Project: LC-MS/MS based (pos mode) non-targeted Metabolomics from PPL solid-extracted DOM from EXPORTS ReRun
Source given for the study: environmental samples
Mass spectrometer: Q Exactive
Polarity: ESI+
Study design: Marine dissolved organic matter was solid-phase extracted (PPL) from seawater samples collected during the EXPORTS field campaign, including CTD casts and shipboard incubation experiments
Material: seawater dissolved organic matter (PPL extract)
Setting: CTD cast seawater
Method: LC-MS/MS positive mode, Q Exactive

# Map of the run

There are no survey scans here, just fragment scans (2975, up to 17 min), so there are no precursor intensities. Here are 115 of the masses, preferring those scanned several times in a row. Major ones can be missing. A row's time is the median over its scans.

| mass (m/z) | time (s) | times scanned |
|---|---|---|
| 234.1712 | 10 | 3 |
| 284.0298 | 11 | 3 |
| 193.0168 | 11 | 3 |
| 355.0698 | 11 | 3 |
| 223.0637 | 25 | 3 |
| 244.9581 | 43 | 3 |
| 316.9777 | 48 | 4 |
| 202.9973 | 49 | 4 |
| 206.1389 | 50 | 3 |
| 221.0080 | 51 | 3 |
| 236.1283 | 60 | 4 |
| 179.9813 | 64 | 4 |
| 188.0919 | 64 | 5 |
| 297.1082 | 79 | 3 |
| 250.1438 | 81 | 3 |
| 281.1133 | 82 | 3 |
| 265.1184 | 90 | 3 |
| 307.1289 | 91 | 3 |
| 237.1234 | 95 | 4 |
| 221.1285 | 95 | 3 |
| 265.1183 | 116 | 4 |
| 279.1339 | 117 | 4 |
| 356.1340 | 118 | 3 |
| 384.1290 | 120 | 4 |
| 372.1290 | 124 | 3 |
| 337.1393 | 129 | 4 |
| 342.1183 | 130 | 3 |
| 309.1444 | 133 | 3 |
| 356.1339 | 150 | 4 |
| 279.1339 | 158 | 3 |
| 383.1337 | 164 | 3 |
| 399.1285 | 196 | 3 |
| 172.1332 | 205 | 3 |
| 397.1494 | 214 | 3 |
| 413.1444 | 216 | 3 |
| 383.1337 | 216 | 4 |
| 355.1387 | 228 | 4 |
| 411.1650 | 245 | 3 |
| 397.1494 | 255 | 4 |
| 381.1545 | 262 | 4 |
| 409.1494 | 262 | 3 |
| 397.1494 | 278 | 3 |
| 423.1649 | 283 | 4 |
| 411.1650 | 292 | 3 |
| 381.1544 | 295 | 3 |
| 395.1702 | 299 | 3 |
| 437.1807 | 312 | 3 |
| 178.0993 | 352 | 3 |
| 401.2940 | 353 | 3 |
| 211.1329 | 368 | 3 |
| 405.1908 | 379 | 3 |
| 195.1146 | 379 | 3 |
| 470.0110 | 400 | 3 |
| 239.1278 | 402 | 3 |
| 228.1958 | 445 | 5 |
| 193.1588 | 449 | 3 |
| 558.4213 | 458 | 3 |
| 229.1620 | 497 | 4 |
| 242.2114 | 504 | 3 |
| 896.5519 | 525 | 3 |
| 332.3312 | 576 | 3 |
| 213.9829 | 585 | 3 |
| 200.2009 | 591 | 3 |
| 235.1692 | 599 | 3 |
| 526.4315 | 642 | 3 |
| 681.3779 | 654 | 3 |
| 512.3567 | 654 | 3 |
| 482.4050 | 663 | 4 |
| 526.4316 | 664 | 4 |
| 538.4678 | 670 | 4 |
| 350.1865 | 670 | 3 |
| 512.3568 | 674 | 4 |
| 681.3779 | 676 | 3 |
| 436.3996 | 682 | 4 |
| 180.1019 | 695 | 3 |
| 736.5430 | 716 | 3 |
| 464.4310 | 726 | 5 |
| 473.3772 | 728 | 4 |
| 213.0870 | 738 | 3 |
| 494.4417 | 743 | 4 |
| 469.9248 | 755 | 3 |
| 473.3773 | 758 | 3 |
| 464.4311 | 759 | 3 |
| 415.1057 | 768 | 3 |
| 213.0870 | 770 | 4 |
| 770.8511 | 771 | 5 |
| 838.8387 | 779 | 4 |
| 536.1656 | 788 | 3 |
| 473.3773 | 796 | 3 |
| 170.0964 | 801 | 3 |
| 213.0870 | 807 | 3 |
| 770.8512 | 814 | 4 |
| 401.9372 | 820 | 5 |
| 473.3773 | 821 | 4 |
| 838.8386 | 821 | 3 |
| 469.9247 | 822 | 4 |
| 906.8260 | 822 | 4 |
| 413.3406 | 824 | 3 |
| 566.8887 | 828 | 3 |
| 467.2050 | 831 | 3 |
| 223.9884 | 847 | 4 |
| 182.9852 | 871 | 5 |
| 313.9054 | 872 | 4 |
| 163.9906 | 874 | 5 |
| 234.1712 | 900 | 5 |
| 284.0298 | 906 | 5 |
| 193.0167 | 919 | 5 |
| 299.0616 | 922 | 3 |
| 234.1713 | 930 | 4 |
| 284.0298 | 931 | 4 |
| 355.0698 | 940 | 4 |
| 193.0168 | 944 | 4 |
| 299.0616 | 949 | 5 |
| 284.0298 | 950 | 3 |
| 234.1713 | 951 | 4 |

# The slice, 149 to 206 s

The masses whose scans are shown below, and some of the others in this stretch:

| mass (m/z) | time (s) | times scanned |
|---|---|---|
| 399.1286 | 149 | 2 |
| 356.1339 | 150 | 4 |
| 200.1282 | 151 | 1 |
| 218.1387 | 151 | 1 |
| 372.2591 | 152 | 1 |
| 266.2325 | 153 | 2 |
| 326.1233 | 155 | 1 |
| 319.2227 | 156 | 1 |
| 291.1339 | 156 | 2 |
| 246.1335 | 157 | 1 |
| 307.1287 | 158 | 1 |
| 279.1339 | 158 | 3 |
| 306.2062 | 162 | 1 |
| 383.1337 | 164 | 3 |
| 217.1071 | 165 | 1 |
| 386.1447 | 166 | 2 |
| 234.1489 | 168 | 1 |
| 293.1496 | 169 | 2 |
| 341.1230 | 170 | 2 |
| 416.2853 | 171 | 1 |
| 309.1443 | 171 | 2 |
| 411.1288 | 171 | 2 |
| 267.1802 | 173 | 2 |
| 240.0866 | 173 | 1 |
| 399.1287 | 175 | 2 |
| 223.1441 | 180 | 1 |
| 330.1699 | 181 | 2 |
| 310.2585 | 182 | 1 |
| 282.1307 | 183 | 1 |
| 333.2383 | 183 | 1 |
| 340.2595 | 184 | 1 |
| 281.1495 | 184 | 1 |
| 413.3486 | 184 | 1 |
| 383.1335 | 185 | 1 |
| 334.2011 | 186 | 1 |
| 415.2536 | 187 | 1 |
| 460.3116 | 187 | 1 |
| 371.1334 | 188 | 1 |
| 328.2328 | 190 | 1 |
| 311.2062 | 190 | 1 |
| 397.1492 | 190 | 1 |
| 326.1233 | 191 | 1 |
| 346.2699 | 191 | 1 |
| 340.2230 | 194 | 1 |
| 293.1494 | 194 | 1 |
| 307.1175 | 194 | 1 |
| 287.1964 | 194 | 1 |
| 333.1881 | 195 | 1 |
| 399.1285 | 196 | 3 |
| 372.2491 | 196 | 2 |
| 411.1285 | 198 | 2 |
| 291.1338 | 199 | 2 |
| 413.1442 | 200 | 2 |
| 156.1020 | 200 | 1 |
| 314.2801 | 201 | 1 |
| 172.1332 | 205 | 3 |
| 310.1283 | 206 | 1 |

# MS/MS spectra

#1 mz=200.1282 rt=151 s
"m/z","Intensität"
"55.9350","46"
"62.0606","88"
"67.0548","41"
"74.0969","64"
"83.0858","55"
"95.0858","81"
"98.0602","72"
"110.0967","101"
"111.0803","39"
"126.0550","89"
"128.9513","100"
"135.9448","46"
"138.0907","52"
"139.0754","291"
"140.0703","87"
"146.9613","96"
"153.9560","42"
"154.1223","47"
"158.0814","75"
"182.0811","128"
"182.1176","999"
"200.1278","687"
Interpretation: Composition C10H18NO3+; not identified further. (p = 0.96).
Peak formulas, by exact mass:
- m/z 62.0606 C2H8NO+
- m/z 67.0548 C5H7+
- m/z 74.0969 C4H12N+
- m/z 83.0858 C6H11+
- m/z 95.0858 C7H11+
- m/z 98.0602 C5H8NO+
- m/z 110.0967 C7H12N+ (loss of C3H6O3)
- m/z 126.0550 C6H8NO2+ (loss of C4H10O)
- m/z 139.0754 C8H11O2+ (loss of C2H7NO)
- m/z 140.0703 C7H10NO2+ (loss of C3H8O)
- m/z 154.1223 C9H16NO+ (loss of CH2O2)
- m/z 158.0814 C7H12NO3+ (loss of C3H6)
- m/z 182.1176 C10H16NO2+ (loss of H2O)
- m/z 200.1278 precursor

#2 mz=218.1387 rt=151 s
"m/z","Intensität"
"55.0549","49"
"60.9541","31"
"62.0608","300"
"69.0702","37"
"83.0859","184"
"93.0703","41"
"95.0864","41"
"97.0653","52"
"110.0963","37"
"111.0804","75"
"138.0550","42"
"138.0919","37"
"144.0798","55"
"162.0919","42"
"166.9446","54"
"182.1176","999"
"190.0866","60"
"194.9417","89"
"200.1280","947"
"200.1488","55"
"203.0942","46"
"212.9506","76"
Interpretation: Composition C10H20NO4+; not identified further. (p = 1.00).
Peak formulas, by exact mass:
- m/z 55.0549 C4H7+
- m/z 62.0608 C2H8NO+
- m/z 83.0859 C6H11+
- m/z 93.0703 C7H9+
- m/z 95.0864 C7H11+
- m/z 97.0653 C6H9O+
- m/z 111.0804 C7H11O+
- m/z 138.0550 C7H8NO2+
- m/z 182.1176 C10H16NO2+ (loss of 2 H2O)
- m/z 200.1280 C10H18NO3+ (loss of H2O)

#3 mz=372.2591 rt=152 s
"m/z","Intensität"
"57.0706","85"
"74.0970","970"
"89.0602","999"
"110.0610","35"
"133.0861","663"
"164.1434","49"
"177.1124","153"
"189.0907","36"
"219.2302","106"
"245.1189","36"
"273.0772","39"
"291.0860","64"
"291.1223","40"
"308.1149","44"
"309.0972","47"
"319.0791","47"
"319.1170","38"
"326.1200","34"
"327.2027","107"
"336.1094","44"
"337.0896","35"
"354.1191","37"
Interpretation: Ion formula probably C16H38NO8+. (p = 0.64).
Peak formulas, by exact mass:
- m/z 57.0706 C4H9+
- m/z 89.0602 C4H9O2+
- m/z 133.0861 C6H13O3+
- m/z 164.1434 C11H18N+
- m/z 177.1124 C8H17O4+
- m/z 327.2027 C14H31O8+ (loss of C2H7N)

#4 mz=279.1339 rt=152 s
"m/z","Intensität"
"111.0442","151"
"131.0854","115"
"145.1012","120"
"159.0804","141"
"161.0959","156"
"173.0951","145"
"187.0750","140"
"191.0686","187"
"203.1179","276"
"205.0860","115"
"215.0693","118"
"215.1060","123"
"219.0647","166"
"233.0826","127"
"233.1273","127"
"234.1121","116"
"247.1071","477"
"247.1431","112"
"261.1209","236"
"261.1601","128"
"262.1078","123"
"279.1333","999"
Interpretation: Ion formula probably C14H19N2O4+.

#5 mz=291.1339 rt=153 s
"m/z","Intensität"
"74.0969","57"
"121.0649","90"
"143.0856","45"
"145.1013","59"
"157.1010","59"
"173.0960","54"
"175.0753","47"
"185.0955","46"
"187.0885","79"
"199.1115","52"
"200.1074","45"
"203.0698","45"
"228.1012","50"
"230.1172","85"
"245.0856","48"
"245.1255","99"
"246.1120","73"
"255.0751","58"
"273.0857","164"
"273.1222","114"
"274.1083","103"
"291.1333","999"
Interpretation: Ion formula probably C15H19N2O4+. (p = 0.84).
Peak formulas, by exact mass:
- m/z 74.0969 C4H12N+
- m/z 121.0649 C8H9O+
- m/z 143.0856 C11H11+
- m/z 145.1013 C11H13+
- m/z 157.1010 C12H13+
- m/z 173.0960 C12H13O+
- m/z 175.0753 C11H11O2+
- m/z 199.1115 C14H15O+ (loss of CH4N2O3)
- m/z 200.1074 C13H14NO+ (loss of C2H5NO3)
- m/z 274.1083 C15H16NO4+ (loss of NH3)
- m/z 291.1333 precursor

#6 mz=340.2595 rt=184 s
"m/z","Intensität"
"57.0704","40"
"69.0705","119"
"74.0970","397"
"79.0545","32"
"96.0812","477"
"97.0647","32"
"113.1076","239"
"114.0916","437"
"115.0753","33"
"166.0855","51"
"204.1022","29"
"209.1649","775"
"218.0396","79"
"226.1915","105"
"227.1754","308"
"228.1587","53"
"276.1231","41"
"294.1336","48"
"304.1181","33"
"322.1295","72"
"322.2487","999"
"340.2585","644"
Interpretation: Composition C18H34N3O3+; not identified further. (p = 0.99). Class: Lactams.
Peak formulas, by exact mass:
- m/z 69.0705 C5H9+
- m/z 74.0970 C4H12N+
- m/z 96.0812 C6H10N+
- m/z 113.1076 C6H13N2+
- m/z 114.0916 C6H12NO+
- m/z 209.1649 C12H21N2O+
- m/z 226.1915 C12H24N3O+
- m/z 227.1754 C12H23N2O2+
- m/z 340.2585 precursor

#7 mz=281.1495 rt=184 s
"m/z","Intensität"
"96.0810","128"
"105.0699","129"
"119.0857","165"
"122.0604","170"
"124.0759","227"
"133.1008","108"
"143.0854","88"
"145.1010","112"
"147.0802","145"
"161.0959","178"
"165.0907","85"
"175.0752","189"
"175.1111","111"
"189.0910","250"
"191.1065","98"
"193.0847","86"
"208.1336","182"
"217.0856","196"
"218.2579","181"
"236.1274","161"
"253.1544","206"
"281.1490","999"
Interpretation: Ion formula probably C14H21N2O4+. (p = 0.79).
Peak formulas, by exact mass:
- m/z 96.0810 C6H10N+
- m/z 105.0699 C8H9+
- m/z 119.0857 C9H11+
- m/z 122.0604 C7H8NO+
- m/z 124.0759 C7H10NO+
- m/z 133.1008 C10H13+
- m/z 143.0854 C11H11+
- m/z 145.1010 C11H13+
- m/z 147.0802 C10H11O+
- m/z 161.0959 C11H13O+
- m/z 165.0907 C10H13O2+
- m/z 175.0752 C11H11O2+
- m/z 189.0910 C12H13O2+ (loss of C2H8N2O2)
- m/z 191.1065 C12H15O2+ (loss of C2H6N2O2)
- m/z 208.1336 C12H18NO2+ (loss of C2H3NO2)
- m/z 217.0856 C13H13O3+
- m/z 281.1490 precursor

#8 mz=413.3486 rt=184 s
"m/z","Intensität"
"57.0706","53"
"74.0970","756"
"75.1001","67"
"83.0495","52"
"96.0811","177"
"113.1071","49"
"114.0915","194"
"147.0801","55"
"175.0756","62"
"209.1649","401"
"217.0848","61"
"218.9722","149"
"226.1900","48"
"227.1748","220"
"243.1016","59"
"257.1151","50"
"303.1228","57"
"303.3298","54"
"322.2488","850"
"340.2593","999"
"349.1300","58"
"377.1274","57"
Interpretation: Low-mass fragments fit 114.0915 C6H12NO+, 96.0811 C6H10N+, 83.0495 C5H7O+, 74.0970 C4H12N+. Formula: undetermined. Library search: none.

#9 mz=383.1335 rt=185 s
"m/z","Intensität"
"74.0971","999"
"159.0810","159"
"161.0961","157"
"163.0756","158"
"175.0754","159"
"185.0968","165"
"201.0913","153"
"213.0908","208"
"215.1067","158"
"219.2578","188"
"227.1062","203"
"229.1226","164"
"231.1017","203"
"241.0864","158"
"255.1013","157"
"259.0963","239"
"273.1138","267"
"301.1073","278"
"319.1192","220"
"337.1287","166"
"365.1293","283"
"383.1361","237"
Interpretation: Ion C18H23O9+, likely [M+H]+ of C18H22O9; structure open. (p = 0.93).
Peak formulas, by exact mass:
- m/z 159.0810 C11H11O+
- m/z 161.0961 C11H13O+
- m/z 163.0756 C10H11O2+
- m/z 175.0754 C11H11O2+
- m/z 185.0968 C13H13O+
- m/z 201.0913 C13H13O2+
- m/z 213.0908 C14H13O2+
- m/z 215.1067 C14H15O2+
- m/z 229.1226 C15H17O2+
- m/z 231.1017 C14H15O3+
- m/z 241.0864 C15H13O3+
- m/z 259.0963 C15H15O4+
- m/z 273.1138 C16H17O4+
- m/z 301.1073 C17H17O5+
- m/z 319.1192 C17H19O6+ (loss of CH2O2 + H2O)
- m/z 337.1287 C17H21O7+ (loss of CH2O2)
- m/z 383.1361 precursor

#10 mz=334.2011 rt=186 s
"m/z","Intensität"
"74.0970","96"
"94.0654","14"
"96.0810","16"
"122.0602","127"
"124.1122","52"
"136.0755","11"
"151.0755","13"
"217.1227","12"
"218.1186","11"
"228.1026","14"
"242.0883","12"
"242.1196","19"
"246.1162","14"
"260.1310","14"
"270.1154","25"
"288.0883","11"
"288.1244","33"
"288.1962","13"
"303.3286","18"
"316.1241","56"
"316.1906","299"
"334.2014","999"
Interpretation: Ion C19H28NO4+, likely [M+H]+ of C19H27NO4; structure open.

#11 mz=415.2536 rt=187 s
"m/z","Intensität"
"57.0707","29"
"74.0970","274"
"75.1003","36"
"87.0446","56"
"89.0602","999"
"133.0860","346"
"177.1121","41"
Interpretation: Likely Nonaethylene glycol, OCCOCCOCCOCCOCCOCCOCCOCCOCCO (C18H38O10, [M+H]+). (p = 0.89). Class: Organooxygen compounds.
Chance of each structure for C18H38O10 [M+H]+:
- Nonaethylene glycol, OCCOCCOCCOCCOCCOCCOCCOCCOCCO: 0.89
- other: 0.11
Peak formulas, by exact mass:
- m/z 87.0446 C4H7O2+
- m/z 89.0602 C4H9O2+ (piece *CCOCCO)
- m/z 133.0860 C6H13O3+ (piece *CCOCCOCCO)
- m/z 177.1121 C8H17O4+ (piece *CCOCCOCCOCCO)

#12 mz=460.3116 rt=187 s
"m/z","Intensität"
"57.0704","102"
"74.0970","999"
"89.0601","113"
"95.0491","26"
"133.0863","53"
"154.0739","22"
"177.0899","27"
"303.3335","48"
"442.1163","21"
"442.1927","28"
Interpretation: Low-mass fragments fit 133.0863 C6H13O3+, 89.0601 C4H9O2+, 74.0970 C4H12N+, 57.0704 C4H9+. Formula: undetermined. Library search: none.

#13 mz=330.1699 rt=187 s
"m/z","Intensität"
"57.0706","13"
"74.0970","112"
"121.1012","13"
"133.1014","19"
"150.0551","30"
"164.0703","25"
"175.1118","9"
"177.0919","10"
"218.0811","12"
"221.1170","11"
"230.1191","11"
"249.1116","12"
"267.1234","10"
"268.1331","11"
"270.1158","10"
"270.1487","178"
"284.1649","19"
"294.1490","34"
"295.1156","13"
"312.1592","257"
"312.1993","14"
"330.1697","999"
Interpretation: Composition C19H24NO4+; not identified further.

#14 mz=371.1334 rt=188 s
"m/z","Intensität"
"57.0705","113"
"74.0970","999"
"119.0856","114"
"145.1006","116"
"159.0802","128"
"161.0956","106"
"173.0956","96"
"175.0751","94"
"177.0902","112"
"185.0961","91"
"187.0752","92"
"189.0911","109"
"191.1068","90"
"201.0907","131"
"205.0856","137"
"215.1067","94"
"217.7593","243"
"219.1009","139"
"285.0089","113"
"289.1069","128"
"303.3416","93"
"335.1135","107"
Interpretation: Composition C17H23O9+; not identified further. A better scan would help confirm this.

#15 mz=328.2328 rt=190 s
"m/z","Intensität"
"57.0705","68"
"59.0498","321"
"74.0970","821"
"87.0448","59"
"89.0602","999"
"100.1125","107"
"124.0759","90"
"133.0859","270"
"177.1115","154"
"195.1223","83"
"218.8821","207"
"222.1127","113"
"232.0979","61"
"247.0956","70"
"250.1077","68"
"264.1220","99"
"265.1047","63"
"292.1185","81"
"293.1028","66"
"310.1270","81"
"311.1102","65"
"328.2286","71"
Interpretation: Ion formula probably C14H34NO7+. The call may need more than this one scan. (p = 0.67).
Peak formulas, by exact mass:
- m/z 57.0705 C4H9+
- m/z 59.0498 C3H7O+
- m/z 87.0448 C4H7O2+
- m/z 89.0602 C4H9O2+
- m/z 133.0859 C6H13O3+
- m/z 195.1223 C8H19O5+

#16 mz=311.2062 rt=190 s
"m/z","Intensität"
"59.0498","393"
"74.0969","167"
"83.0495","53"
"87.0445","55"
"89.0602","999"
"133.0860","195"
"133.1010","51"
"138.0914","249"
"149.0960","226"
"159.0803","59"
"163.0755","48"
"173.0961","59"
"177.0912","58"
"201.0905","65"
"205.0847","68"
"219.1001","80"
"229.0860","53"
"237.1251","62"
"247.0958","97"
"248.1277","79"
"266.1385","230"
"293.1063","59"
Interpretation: Low-mass fragments fit 138.0914 C8H12NO+, 133.0860 C6H13O3+, 89.0602 C4H9O2+, 87.0445 C4H7O2+, 83.0495 C5H7O+, 74.0969 C4H12N+. Often a marker: 133.0860 (polyethylene glycol unit), 89.0602 (polyethylene glycol unit); isomers are possible. Formula: undetermined. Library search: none.

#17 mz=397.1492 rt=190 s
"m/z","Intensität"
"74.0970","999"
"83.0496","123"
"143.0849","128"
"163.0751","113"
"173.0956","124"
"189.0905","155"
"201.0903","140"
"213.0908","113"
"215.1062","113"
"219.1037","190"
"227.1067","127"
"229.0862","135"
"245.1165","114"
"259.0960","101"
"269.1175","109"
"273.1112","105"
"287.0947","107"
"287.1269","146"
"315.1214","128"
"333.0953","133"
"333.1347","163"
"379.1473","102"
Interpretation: Composition C19H25O9+; not identified further. A better scan would help confirm this.

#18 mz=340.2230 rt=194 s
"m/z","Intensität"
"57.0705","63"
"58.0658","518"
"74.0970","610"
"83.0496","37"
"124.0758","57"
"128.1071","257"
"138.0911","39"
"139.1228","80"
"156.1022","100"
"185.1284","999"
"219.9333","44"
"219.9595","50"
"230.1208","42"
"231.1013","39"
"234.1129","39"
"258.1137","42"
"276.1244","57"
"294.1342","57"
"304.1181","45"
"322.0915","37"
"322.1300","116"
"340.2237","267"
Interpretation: Ion formula probably C17H30N3O4+. (p = 0.60).
Peak formulas, by exact mass:
- m/z 57.0705 C4H9+
- m/z 58.0658 C3H8N+
- m/z 74.0970 C4H12N+
- m/z 124.0758 C7H10NO+
- m/z 128.1071 C7H14NO+
- m/z 139.1228 C8H15N2+
- m/z 156.1022 C8H14NO2+
- m/z 185.1284 C9H17N2O2+
- m/z 340.2237 precursor

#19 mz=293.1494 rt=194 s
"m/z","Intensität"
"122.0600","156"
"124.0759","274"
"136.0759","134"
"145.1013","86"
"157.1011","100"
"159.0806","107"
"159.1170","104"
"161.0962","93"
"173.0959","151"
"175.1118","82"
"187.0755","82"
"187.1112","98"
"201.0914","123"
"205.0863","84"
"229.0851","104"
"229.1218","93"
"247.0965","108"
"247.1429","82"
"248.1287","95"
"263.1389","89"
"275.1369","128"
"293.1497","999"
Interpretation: Ion formula probably C15H21N2O4+. A better scan would help confirm this. (p = 0.82).
Peak formulas, by exact mass:
- m/z 122.0600 C7H8NO+
- m/z 124.0759 C7H10NO+
- m/z 136.0759 C8H10NO+
- m/z 145.1013 C11H13+
- m/z 157.1011 C12H13+
- m/z 159.0806 C11H11O+
- m/z 159.1170 C12H15+
- m/z 161.0962 C11H13O+
- m/z 173.0959 C12H13O+
- m/z 175.1118 C12H15O+
- m/z 187.0755 C12H11O2+
- m/z 201.0914 C13H13O2+ (loss of C2H8N2O2)
- m/z 205.0863 C12H13O3+ (loss of C3H8N2O)
- m/z 247.0965 C14H15O4+ (loss of CH6N2)
- m/z 248.1287 C14H18NO3+ (loss of CH3NO)
- m/z 263.1389 C14H19N2O3+ (loss of CH2O)
- m/z 293.1497 precursor

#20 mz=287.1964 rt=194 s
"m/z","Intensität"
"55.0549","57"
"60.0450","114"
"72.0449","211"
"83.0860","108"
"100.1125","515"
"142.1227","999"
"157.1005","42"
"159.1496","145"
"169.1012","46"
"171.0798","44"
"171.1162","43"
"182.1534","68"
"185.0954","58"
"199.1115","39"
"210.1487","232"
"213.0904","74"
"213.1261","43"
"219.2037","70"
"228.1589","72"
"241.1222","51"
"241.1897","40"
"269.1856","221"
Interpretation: Ion C14H27N2O4+, likely [M+H]+ of C14H26N2O4; structure open. (p = 0.82). Class: Fatty Acyls.
Chance of each structure for C14H26N2O4 [M+H]+:
- CC(=O)NCCCCCCNC(=O)CCCCC(=O)O (in silico): 0.20
- other: 0.80
Peak formulas, by exact mass:
- m/z 55.0549 C4H7+
- m/z 60.0450 C2H6NO+
- m/z 72.0449 C3H6NO+
- m/z 83.0860 C6H11+
- m/z 100.1125 C6H14N+
- m/z 142.1227 C8H16NO+
- m/z 159.1496 C8H19N2O+
- m/z 169.1012 C13H13+
- m/z 210.1487 C12H20NO2+ (loss of C2H7NO2)

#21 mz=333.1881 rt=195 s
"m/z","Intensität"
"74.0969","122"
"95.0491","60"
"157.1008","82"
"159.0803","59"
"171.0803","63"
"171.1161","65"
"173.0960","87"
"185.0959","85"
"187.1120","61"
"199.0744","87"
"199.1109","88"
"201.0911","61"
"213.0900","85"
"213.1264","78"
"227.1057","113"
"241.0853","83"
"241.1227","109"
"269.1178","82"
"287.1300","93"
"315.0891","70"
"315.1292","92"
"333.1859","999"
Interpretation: Reads as calcium adduct ion (CaC14H33N2O2S+). (p = 0.63)

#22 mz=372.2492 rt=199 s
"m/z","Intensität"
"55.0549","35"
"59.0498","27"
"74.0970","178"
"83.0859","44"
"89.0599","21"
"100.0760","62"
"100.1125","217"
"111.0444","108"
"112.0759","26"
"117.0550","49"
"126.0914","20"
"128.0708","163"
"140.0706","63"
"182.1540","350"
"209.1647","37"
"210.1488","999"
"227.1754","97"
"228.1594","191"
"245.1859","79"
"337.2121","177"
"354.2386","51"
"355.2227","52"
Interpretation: Ion C18H34N3O5+, likely [M+H]+ of C18H33N3O5; structure open. (p = 0.76). Class: Fatty Acyls.
Peak formulas, by exact mass:
- m/z 74.0970 C4H12N+
- m/z 83.0859 C6H11+
- m/z 100.0760 C5H10NO+
- m/z 100.1125 C6H14N+
- m/z 111.0444 C6H7O2+
- m/z 117.0550 C5H9O3+
- m/z 128.0708 C6H10NO2+
- m/z 140.0706 C7H10NO2+
- m/z 182.1540 C11H20NO+
- m/z 210.1488 C12H20NO2+
- m/z 227.1754 C12H23N2O2+
- m/z 228.1594 C12H22NO3+
- m/z 245.1859 C12H25N2O3+

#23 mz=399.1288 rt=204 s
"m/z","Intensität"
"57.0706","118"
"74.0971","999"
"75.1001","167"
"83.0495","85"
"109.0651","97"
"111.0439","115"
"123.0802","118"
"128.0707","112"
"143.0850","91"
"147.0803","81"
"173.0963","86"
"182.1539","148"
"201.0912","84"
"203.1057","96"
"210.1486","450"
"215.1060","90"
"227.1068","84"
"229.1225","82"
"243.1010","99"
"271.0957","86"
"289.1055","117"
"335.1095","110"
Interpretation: Ion formula probably C18H23O10+. A better scan would help confirm this. Some main peaks are unassigned, so the spectrum may be mixed.

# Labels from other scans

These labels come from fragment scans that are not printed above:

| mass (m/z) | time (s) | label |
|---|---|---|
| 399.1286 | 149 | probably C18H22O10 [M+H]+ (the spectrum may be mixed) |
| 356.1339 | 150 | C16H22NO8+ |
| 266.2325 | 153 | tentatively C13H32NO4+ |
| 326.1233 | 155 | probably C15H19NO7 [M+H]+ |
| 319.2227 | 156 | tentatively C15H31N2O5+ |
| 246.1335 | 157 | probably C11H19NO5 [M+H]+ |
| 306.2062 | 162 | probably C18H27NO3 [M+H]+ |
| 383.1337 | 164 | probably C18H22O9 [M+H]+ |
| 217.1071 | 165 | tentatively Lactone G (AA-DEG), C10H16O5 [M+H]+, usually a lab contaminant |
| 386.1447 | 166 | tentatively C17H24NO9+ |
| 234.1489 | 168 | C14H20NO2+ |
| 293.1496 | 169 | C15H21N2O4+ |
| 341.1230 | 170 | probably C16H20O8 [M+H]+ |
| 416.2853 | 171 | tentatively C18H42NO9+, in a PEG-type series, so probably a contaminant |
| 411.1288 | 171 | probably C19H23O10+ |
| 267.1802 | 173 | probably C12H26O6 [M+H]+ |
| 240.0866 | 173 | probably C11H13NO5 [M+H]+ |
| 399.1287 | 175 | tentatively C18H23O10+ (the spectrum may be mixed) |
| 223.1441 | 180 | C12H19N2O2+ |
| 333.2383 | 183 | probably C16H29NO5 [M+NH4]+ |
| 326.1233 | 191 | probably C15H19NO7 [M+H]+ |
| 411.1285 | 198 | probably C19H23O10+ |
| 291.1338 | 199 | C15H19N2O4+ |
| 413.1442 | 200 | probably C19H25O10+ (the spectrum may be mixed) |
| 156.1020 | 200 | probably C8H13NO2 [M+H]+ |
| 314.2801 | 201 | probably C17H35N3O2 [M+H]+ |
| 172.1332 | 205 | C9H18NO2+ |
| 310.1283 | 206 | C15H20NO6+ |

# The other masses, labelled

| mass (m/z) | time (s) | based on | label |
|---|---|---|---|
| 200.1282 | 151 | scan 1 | C10H18NO3+ |
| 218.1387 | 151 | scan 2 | C10H20NO4+ |
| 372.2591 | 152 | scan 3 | tentatively C16H38NO8+, in a PEG-type series, so probably a contaminant |
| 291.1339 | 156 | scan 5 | tentatively C15H19N2O4+ |
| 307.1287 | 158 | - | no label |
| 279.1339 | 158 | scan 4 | tentatively C14H19N2O4+ |
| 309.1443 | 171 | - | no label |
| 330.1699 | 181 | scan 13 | probably C19H24NO4+ |
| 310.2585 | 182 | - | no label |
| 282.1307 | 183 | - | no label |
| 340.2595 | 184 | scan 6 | C18H34N3O3+ |
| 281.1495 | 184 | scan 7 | tentatively C14H21N2O4+ |
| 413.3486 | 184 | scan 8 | no label |
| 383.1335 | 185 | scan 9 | probably C18H22O9 [M+H]+ |
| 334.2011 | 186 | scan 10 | probably C19H27NO4 [M+H]+ |
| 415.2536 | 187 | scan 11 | likely Nonaethylene glycol, C18H38O10 [M+H]+, usually a lab contaminant |
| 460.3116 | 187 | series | likely a PEG-type polymer or detergent, one of a series with steps of C2H4O |
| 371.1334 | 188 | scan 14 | probably C17H23O9+ |
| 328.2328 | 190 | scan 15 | tentatively C14H34NO7+ |
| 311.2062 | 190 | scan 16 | no label |
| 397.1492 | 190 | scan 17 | probably C19H25O9+ |
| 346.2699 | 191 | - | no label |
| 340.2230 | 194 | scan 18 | tentatively C17H30N3O4+ |
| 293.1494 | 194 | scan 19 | tentatively C15H21N2O4+ |
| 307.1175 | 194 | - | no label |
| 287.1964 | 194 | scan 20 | probably C14H26N2O4 [M+H]+ |
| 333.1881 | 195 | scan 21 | probably a calcium adduct ion |
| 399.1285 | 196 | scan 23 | tentatively C18H23O10+ (the spectrum may be mixed) |
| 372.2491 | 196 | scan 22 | probably C18H33N3O5 [M+H]+ |